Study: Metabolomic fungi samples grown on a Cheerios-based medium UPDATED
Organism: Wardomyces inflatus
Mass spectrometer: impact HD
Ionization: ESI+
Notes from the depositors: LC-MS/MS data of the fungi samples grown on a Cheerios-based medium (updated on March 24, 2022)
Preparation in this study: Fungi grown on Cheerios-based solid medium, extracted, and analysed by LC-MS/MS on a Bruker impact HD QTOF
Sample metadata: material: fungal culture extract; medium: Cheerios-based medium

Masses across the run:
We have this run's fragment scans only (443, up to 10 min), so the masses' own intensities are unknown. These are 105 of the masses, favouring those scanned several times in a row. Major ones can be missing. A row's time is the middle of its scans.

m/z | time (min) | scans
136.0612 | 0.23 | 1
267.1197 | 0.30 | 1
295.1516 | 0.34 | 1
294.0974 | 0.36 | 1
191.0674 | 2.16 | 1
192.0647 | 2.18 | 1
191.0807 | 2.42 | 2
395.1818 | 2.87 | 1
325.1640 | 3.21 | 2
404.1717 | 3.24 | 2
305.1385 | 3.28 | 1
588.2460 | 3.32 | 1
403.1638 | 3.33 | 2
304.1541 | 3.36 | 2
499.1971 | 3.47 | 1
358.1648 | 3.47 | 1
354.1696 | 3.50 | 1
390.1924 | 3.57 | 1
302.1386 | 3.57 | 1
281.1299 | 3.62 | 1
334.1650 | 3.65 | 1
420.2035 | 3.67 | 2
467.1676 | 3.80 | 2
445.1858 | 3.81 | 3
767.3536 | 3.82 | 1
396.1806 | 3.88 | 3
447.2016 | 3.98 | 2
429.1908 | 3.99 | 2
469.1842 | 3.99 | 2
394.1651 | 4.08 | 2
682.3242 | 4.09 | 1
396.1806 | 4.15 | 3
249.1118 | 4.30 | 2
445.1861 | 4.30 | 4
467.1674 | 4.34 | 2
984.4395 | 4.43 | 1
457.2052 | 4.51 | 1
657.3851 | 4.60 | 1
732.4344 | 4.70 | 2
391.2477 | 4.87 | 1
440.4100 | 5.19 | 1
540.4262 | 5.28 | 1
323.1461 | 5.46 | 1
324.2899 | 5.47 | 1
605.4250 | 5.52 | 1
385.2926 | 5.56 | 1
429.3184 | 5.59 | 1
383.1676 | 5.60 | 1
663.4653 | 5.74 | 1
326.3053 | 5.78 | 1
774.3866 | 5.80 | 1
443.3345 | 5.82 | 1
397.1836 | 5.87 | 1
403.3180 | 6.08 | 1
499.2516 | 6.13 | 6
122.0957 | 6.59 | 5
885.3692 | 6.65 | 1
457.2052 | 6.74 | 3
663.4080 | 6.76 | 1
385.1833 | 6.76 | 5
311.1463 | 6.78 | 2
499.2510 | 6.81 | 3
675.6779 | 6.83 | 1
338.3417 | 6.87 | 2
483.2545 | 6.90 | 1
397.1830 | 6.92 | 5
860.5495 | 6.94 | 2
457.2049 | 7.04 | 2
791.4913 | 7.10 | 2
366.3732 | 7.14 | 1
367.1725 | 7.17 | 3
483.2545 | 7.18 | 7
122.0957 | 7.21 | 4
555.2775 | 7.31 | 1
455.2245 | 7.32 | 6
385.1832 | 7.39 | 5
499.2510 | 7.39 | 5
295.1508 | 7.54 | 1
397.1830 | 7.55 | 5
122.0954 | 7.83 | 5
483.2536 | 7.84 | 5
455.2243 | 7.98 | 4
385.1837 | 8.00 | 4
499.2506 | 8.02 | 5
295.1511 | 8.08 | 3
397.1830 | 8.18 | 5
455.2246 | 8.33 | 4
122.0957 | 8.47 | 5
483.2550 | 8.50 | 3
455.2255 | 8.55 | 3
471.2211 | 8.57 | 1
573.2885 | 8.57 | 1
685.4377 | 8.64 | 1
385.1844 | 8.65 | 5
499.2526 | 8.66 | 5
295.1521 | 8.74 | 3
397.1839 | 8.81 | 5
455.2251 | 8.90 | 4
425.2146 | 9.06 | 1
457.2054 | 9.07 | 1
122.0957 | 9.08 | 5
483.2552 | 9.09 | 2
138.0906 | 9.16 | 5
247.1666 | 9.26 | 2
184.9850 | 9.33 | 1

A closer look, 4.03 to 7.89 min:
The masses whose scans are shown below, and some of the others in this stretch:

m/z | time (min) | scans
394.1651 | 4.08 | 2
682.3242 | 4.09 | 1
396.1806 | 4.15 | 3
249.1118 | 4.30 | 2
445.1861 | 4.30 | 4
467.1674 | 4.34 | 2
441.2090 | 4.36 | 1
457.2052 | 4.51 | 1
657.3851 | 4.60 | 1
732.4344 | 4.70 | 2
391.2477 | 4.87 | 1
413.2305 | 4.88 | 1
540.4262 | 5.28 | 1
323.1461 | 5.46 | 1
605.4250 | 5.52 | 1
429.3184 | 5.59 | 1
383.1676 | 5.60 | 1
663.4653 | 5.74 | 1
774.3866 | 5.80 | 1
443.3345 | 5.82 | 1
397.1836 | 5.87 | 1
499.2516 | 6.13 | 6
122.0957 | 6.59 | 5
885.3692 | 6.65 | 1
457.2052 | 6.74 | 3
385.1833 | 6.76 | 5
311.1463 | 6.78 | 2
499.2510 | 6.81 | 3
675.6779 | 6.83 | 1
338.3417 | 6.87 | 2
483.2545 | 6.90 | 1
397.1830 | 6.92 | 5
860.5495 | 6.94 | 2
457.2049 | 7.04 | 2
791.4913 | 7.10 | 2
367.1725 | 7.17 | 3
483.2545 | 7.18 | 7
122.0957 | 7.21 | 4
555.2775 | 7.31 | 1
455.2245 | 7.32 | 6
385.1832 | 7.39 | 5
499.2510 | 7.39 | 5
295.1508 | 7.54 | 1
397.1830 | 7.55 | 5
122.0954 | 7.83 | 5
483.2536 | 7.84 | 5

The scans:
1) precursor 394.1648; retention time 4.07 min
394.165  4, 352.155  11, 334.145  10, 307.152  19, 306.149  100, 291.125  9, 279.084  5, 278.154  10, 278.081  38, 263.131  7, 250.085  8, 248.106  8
Likely formula C23H23NO5 ([M+H]+, ion C23H24NO5+).
Fragment ions:
- 394.165 C23H24NO5+ (precursor)
- 352.155 C21H22NO4+ loss of C2H2O
- 334.145 C21H20NO3+ loss of C2H4O2
- 306.149 C20H20NO2+ loss of C3H4O3
- 278.154 C19H20NO+
- 278.081 C17H12NO3+
- 250.085 C16H12NO2+
- 248.106 C17H14NO+

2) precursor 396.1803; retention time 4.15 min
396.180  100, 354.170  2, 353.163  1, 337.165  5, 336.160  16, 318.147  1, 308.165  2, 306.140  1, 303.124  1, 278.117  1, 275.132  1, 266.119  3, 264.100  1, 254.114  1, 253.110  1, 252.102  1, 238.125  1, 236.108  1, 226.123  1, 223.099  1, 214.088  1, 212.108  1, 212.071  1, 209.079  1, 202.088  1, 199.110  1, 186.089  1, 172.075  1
Likely formula C23H25NO5 ([M+H]+, ion C23H26NO5+).
Fragment ions:
- 396.180 C23H26NO5+ (precursor)
- 354.170 C21H24NO4+ loss of C2H2O
- 336.160 C21H22NO3+ loss of C2H4O2
- 318.147 C21H20NO2+ loss of C2H6O3
- 308.165 C20H22NO2+ loss of C3H4O3
- 303.124 C17H19O5+ loss of C6H7N
- 278.117 C18H16NO2+
- 266.119 C17H16NO2+
- 264.100 C17H14NO2+
- 252.102 C16H14NO2+
- 236.108 C16H14NO+
- 226.123 C15H16NO+
- 212.108 C14H14NO+
- 212.071 C13H10NO2+
- 199.110 C14H15O+
- 172.075 C11H10NO+

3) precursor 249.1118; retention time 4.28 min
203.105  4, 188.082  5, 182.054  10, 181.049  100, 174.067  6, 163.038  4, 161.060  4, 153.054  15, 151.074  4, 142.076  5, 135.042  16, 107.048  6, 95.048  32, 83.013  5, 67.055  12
Composition C14H17O4+; not identified further.
Fragment ions:
- 203.105 C13H15O2+ loss of CH2O2
- 181.049 C9H9O4+ loss of C5H8
- 163.038 C9H7O3+ loss of C5H10O
- 161.060 C10H9O2+ loss of C4H8O2
- 153.054 C8H9O3+ loss of C6H8O
- 151.074 C9H11O2+ loss of C5H6O2
- 95.048 C6H7O+
- 83.013 C4H3O2+
- 67.055 C5H7+

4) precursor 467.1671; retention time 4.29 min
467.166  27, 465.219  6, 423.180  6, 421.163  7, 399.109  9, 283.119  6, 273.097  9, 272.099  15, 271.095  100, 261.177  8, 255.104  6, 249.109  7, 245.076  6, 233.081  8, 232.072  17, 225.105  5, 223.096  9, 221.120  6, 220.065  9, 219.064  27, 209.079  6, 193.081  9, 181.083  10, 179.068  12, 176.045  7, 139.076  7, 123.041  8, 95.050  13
Ion formula probably C24H28NaO8+.
Fragment ions:
- 467.166 C24H28NaO8+ (precursor)
- 423.180 C23H28NaO6+ loss of CO2
- 421.163 C23H26NaO6+ loss of CH2O2
- 283.119 C14H19O6+
- 249.109 C12H18NaO4+
- 233.081 C13H13O4+
- 223.096 C12H15O4+
- 139.076 C8H11O2+
- 95.050 C6H7O+

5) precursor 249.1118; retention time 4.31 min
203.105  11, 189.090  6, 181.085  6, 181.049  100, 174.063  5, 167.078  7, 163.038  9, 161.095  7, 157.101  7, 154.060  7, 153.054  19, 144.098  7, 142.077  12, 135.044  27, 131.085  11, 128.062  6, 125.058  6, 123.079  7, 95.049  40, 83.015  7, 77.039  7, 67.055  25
Composition C14H17O4+; not identified further.
Fragment ions:
- 203.105 C13H15O2+ loss of CH2O2
- 189.090 C12H13O2+ loss of C2H4O2
- 181.049 C9H9O4+ loss of C5H8
- 163.038 C9H7O3+ loss of C5H10O
- 161.095 C11H13O+ loss of C3H4O3
- 157.101 C12H13+ loss of C2H4O4
- 153.054 C8H9O3+ loss of C6H8O
- 142.077 C11H10+•
- 135.044 C8H7O2+
- 131.085 C10H11+
- 125.058 C7H9O2+
- 95.049 C6H7O+
- 77.039 C6H5+
- 67.055 C5H7+

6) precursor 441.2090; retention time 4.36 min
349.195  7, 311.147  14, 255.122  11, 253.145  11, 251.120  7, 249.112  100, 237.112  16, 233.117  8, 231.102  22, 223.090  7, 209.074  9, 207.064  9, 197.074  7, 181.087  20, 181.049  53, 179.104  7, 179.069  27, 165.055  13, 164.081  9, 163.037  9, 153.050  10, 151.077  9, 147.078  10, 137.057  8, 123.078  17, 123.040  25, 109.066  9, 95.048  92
Unknown.

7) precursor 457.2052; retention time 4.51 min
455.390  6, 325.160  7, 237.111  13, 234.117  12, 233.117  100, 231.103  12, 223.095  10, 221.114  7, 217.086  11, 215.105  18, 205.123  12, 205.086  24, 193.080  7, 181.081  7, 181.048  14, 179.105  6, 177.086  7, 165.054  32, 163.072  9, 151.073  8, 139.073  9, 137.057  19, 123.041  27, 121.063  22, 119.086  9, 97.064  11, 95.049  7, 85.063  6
Fragments with one fitting formula: 119.086 C9H11+. Formula candidates: C20H34NaO10+, score 0.18.

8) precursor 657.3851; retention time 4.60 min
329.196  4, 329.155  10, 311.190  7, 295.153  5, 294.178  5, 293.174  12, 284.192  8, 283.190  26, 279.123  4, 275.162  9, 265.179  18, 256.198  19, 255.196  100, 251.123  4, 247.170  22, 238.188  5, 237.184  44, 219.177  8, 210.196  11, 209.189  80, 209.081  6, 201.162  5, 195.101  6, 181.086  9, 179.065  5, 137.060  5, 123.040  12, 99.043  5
Ion formula probably C34H57O12+. A better scan would help confirm this.
Fragment ions:
- 329.196 C17H29O6+
- 329.155 C23H21O2+
- 295.153 C16H23O5+
- 293.174 C17H25O4+
- 283.190 C16H27O4+
- 279.123 C15H19O5+
- 275.162 C17H23O3+
- 265.179 C16H25O3+
- 255.196 C15H27O3+
- 247.170 C16H23O2+
- 237.184 C15H25O2+
- 209.189 C14H25O+
- 201.162 C15H21+
- 99.043 C5H7O2+

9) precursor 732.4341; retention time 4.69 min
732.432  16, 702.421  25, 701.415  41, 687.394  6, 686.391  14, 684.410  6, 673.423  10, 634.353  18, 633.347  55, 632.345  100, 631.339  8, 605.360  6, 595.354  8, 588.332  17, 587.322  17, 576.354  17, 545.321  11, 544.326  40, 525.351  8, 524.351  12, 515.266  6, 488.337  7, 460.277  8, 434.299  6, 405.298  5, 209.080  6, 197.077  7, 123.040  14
Neutral losses: CH2O to 702.421, C2H6O to 686.391.

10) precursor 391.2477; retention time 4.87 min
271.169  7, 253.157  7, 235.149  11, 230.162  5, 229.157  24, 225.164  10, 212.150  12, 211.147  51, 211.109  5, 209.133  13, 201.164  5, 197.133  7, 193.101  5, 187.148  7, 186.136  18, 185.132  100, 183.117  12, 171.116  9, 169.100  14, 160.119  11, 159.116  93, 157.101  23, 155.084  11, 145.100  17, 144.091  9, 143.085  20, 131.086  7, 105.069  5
Level 2: Mevastatin | C23H34O5 | [M+H]+ | CCC(C)C(=O)OC1CCC=C2C=CC(C)C(CCC3CC(O)CC(=O)O3)C21. Belongs to Organoheterocyclic compounds > Lactones.
Fragment ions:
- 271.169 C18H23O2+
- 229.157 C16H21O+
- 225.164 C17H21+
- 211.147 C16H19+
- 209.133 C16H17+
- 201.164 C15H21+
- 197.133 C15H17+
- 193.101 C15H13+
- 187.148 C14H19+
- 185.132 C14H17+
- 183.117 C14H15+
- 171.116 C13H15+
- 169.100 C13H13+
- 159.116 C12H15+
- 157.101 C12H13+
- 155.084 C12H11+
- 145.100 C11H13+
- 143.085 C11H11+
- 131.086 C10H11+
- 105.069 C8H9+

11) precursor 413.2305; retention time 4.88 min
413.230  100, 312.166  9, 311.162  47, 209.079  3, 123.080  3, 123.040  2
Appears at about the same time as scan 10, and the two masses fit one molecule, C23H34O5, as [M+H]+ there and [M+Na]+ here. Tentatively Mevastatin, CCC(C)C(=O)OC1CCC=C2C=CC(C)C(CCC3CC(O)CC(=O)O3)C21 (C23H34O5, [M+Na]+).
Possible structures for C23H34O5 [M+Na]+ (probability):
- Mevastatin, CCC(C)C(=O)OC1CCC=C2C=CC(C)C(CCC3CC(O)CC(=O)O3)C21 (0.60)
- CCC(C)C(=O)OC1CC(C)C=C2C=CCC(CCC3CC(O)CC(=O)O3)C21 (0.14)
- CCC(C)C(=O)OC1CC(C)C=C2C=CC(C)C(CC3CC(O)CC(=O)O3)C21 (0.07)
- CCC(C)C(=O)OC12CCC(O)C=C1C=CC(C)C2CCC1CCCC(=O)O1 (0.03)
- not listed (0.16)

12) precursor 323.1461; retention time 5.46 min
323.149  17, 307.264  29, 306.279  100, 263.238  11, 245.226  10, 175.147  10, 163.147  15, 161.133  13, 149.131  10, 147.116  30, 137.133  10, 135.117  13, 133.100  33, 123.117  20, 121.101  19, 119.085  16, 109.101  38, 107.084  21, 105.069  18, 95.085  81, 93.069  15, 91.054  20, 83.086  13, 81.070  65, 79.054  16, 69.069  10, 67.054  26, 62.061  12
Ion formula probably C15H24NaO6+. The call may need more than this one scan.
Fragment ions:
- 323.149 C15H24NaO6+ (precursor)
- 175.147 C13H19+
- 163.147 C12H19+
- 161.133 C12H17+
- 147.116 C11H15+
- 137.133 C10H17+
- 135.117 C10H15+
- 133.100 C10H13+
- 123.117 C9H15+
- 121.101 C9H13+
- 119.085 C9H11+
- 109.101 C8H13+
- 105.069 C8H9+
- 95.085 C7H11+
- 93.069 C7H9+
- 91.054 C7H7+
- 83.086 C6H11+
- 81.070 C6H9+
- 79.054 C6H7+
- 69.069 C5H9+
- 67.054 C5H7+

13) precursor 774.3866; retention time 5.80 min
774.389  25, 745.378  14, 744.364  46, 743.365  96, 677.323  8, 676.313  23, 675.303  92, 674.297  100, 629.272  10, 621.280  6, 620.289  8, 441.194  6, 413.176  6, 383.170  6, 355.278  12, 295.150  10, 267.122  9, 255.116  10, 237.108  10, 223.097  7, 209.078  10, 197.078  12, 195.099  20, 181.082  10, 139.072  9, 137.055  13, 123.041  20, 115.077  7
Ion formula probably C43H53N5NaO7+. Class: Indoles and derivatives.
Fragment ions:
- 774.389 C43H53N5NaO7+ (precursor)
- 745.378 C42H52N5NaO6+•
- 743.365 C42H50N5NaO6+•
- 139.072 C6H12NaO2+

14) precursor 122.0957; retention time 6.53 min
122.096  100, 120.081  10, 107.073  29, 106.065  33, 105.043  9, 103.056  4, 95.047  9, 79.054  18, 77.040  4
Likely formula C8H11N ([M+H]+, ion C8H12N+).
Fragment ions:
- 122.096 C8H12N+ (precursor)
- 107.073 C7H9N+•
- 106.065 C7H8N+ loss of CH4
- 79.054 C6H7+ loss of C2H5N
Possible structures for C8H11N [M+H]+ (probability):
- 2,4,6-Trimethylpyridine, Cc1cc(C)nc(C)c1 (0.21)
- 3,5-Xylidine, Cc1cc(C)cc(N)c1 (0.04)
- 2,3-Xylidine, Cc1cccc(N)c1C (0.03)
- 2,4-Dimethylaniline, Cc1ccc(N)c(C)c1 (0.03)
- not listed (0.69)

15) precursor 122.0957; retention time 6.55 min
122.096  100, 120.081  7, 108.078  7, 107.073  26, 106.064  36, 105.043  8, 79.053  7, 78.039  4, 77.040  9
Likely formula C8H11N ([M+H]+, ion C8H12N+).
Fragment ions:
- 122.096 C8H12N+ (precursor)
- 107.073 C7H9N+•
- 106.064 C7H8N+ loss of CH4
- 79.053 C6H7+ loss of C2H5N
Possible structures for C8H11N [M+H]+ (probability):
- 2,4,6-Trimethylpyridine, Cc1cc(C)nc(C)c1 (0.21)
- 3,5-Xylidine, Cc1cc(C)cc(N)c1 (0.04)
- 2,3-Xylidine, Cc1cccc(N)c1C (0.03)
- 2,4-Dimethylaniline, Cc1ccc(N)c(C)c1 (0.03)
- not listed (0.69)

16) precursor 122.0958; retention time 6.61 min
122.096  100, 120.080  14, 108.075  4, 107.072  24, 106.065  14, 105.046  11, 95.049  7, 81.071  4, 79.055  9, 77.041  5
Likely formula C8H11N ([M+H]+, ion C8H12N+). Class: Pyridines and derivatives.
Fragment ions:
- 122.096 C8H12N+ (precursor)
- 107.072 C7H9N+•
- 106.065 C7H8N+ loss of CH4
- 79.055 C6H7+ loss of C2H5N
Possible structures for C8H11N [M+H]+ (probability):
- 2,4,6-Trimethylpyridine, Cc1cc(C)nc(C)c1 (0.38)
- 2,3,6-trimethylpyridine, Cc1ccc(C)c(C)n1 (0.04)
- not listed (0.58)

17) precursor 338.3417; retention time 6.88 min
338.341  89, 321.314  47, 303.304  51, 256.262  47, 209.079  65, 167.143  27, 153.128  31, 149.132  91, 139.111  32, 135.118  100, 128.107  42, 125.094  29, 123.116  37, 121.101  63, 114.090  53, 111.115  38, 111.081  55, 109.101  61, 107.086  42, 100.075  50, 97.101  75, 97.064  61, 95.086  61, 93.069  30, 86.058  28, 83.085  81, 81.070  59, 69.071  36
Composition C22H44NO+; not identified further.
Fragment ions:
- 338.341 C22H44NO+ (precursor)
- 321.314 C22H41O+ loss of NH3
- 303.304 C22H39+ loss of H2O + NH3
- 256.262 C16H34NO+ loss of C6H10
- 167.143 C11H19O+
- 149.132 C11H17+
- 139.111 C9H15O+
- 135.118 C10H15+
- 128.107 C7H14NO+
- 123.116 C9H15+
- 121.101 C9H13+
- 114.090 C6H12NO+
- 111.081 C7H11O+
- 109.101 C8H13+
- 107.086 C8H11+
- 100.075 C5H10NO+
- 97.101 C7H13+
- 97.064 C6H9O+
- 95.086 C7H11+
- 93.069 C7H9+
- 83.085 C6H11+
- 81.070 C6H9+
- 69.071 C5H9+

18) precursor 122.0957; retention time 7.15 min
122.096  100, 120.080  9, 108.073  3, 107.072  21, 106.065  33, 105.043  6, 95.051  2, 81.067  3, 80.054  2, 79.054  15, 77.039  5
Composition C8H12N+; not identified further.
Fragment ions:
- 122.096 C8H12N+ (precursor)
- 107.072 C7H9N+•
- 106.065 C7H8N+ loss of CH4
- 79.054 C6H7+ loss of C2H5N
- 77.039 C6H5+ loss of C2H7N

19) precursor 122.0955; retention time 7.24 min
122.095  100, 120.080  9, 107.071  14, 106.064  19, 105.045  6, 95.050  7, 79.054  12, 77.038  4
Composition C8H12N+; not identified further.
Fragment ions:
- 122.095 C8H12N+ (precursor)
- 107.071 C7H9N+•
- 106.064 C7H8N+ loss of CH4
- 79.054 C6H7+ loss of C2H5N
- 77.038 C6H5+ loss of C2H7N

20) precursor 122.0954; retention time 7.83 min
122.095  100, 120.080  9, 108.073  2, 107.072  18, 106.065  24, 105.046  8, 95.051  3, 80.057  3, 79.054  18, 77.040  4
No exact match. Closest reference: 3,5-Dimethylpyridine, Cc1cncc(C)c1 ([M+H]+ 108.0808), shifted by +14.0157 (+CH2). Ion C8H12N+, neutral C8H11N. Most simply one more CH2 (methylated form or homolog), position undetermined. The formula is firmer than the structure.
Fragment ions:
- 122.095 C8H12N+ (precursor)
- 107.072 C7H9N+•
- 106.065 C7H8N+ loss of CH4
- 79.054 C6H7+ loss of C2H5N

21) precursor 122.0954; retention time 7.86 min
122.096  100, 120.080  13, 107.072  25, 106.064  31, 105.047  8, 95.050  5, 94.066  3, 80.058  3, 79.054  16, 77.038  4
Composition C8H12N+; not identified further.
Fragment ions:
- 122.096 C8H12N+ (precursor)
- 107.072 C7H9N+•
- 106.064 C7H8N+ loss of CH4
- 79.054 C6H7+ loss of C2H5N
- 77.038 C6H5+ loss of C2H7N

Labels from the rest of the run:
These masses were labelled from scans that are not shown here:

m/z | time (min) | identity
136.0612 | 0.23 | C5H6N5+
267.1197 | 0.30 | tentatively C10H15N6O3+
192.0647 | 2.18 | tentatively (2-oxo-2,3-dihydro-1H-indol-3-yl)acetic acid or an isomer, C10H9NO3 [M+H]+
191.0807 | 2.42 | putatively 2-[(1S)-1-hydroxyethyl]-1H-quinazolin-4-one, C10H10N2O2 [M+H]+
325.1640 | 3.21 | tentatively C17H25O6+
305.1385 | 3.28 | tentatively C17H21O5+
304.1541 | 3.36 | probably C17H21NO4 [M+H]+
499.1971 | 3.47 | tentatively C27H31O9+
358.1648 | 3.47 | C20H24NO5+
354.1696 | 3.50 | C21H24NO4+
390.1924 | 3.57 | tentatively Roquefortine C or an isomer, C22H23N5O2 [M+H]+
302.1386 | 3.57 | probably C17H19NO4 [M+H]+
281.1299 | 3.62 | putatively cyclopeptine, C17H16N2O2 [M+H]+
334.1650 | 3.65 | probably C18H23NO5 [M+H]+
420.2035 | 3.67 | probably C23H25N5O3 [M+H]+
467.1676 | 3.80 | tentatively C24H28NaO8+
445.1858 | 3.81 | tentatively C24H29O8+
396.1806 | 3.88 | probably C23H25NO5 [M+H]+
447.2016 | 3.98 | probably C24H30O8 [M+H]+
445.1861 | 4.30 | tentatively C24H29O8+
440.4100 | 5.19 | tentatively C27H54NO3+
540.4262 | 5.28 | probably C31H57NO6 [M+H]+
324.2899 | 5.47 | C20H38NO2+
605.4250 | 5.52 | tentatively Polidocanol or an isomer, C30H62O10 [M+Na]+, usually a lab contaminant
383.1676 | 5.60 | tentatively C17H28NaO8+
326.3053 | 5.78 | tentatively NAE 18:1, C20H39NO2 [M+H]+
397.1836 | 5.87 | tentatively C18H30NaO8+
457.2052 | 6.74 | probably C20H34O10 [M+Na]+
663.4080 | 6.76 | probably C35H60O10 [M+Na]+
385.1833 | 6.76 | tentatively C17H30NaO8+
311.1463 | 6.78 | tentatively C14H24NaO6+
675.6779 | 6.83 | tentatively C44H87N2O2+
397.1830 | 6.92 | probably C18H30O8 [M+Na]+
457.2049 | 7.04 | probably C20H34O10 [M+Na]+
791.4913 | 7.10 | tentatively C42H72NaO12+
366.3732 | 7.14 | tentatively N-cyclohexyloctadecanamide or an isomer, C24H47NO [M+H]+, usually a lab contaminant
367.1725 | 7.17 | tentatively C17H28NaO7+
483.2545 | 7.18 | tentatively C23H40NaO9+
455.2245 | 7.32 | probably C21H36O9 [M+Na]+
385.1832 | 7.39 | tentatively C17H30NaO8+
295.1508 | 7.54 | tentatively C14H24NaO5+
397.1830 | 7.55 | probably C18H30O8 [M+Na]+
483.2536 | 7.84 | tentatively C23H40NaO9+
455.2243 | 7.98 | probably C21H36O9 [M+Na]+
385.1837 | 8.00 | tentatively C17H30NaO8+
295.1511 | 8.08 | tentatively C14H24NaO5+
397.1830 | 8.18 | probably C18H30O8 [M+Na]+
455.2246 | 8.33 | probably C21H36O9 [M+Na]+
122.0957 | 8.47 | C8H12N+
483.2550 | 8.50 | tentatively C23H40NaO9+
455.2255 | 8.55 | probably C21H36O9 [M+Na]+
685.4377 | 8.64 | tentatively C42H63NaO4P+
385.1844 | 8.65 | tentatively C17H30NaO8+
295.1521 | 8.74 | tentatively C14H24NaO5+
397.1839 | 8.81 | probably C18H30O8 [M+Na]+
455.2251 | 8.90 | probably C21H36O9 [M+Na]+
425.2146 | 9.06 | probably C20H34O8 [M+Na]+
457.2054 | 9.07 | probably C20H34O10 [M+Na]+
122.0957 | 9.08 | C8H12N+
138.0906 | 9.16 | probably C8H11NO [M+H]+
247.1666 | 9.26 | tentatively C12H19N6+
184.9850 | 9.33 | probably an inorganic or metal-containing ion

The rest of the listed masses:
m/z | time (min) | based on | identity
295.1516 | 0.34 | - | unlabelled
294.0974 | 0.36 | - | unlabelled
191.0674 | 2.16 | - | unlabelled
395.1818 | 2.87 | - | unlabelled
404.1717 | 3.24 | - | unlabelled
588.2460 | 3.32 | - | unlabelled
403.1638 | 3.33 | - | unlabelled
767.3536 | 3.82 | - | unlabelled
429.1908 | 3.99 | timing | probably [M+H-H2O]+ of the molecule that gives 447.2016 (C24H30O8)
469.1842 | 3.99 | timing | probably [M+Na]+ of the molecule that gives 447.2016 (C24H30O8)
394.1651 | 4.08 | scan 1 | probably C23H23NO5 [M+H]+
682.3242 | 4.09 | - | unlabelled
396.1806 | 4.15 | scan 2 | probably C23H25NO5 [M+H]+
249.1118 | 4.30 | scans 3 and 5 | C14H17O4+
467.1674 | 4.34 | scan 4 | tentatively C24H28NaO8+
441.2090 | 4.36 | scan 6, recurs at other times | unlabelled (perhaps background, or a peak's tail)
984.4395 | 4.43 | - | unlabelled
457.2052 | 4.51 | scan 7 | unlabelled
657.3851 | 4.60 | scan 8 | tentatively C34H57O12+
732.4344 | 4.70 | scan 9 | unlabelled
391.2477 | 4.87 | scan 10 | putatively Mevastatin, C23H34O5 [M+H]+
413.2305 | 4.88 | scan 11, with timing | probably [M+Na]+ of the molecule that gives 391.2477 (putatively Mevastatin)
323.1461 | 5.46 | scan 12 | tentatively C15H24NaO6+
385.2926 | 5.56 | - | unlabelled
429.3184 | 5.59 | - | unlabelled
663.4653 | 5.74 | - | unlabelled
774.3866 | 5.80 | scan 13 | tentatively C43H53N5NaO7+
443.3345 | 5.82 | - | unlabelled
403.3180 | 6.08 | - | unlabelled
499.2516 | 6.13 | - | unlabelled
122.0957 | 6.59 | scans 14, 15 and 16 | probably C8H11N [M+H]+
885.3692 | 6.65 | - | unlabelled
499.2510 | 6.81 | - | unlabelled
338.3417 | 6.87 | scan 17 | C22H44NO+
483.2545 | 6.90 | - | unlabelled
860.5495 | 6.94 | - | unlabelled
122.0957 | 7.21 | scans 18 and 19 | C8H12N+
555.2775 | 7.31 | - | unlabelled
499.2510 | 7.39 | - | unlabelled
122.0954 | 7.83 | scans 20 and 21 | probably C8H11N [M+H]+
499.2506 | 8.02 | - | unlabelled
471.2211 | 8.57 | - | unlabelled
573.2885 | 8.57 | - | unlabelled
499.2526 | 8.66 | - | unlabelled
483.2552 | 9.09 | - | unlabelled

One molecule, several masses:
- At 3.98 min, 3 masses probably come from one molecule, C24H30O8: 447.2016 [M+H]+, 469.1842 [M+Na]+ and 429.1908 [M+H-H2O]+.
- At 4.87 min, 2 masses probably come from one molecule, putatively Mevastatin (C23H34O5): 391.2477 [M+H]+ and 413.2305 [M+Na]+.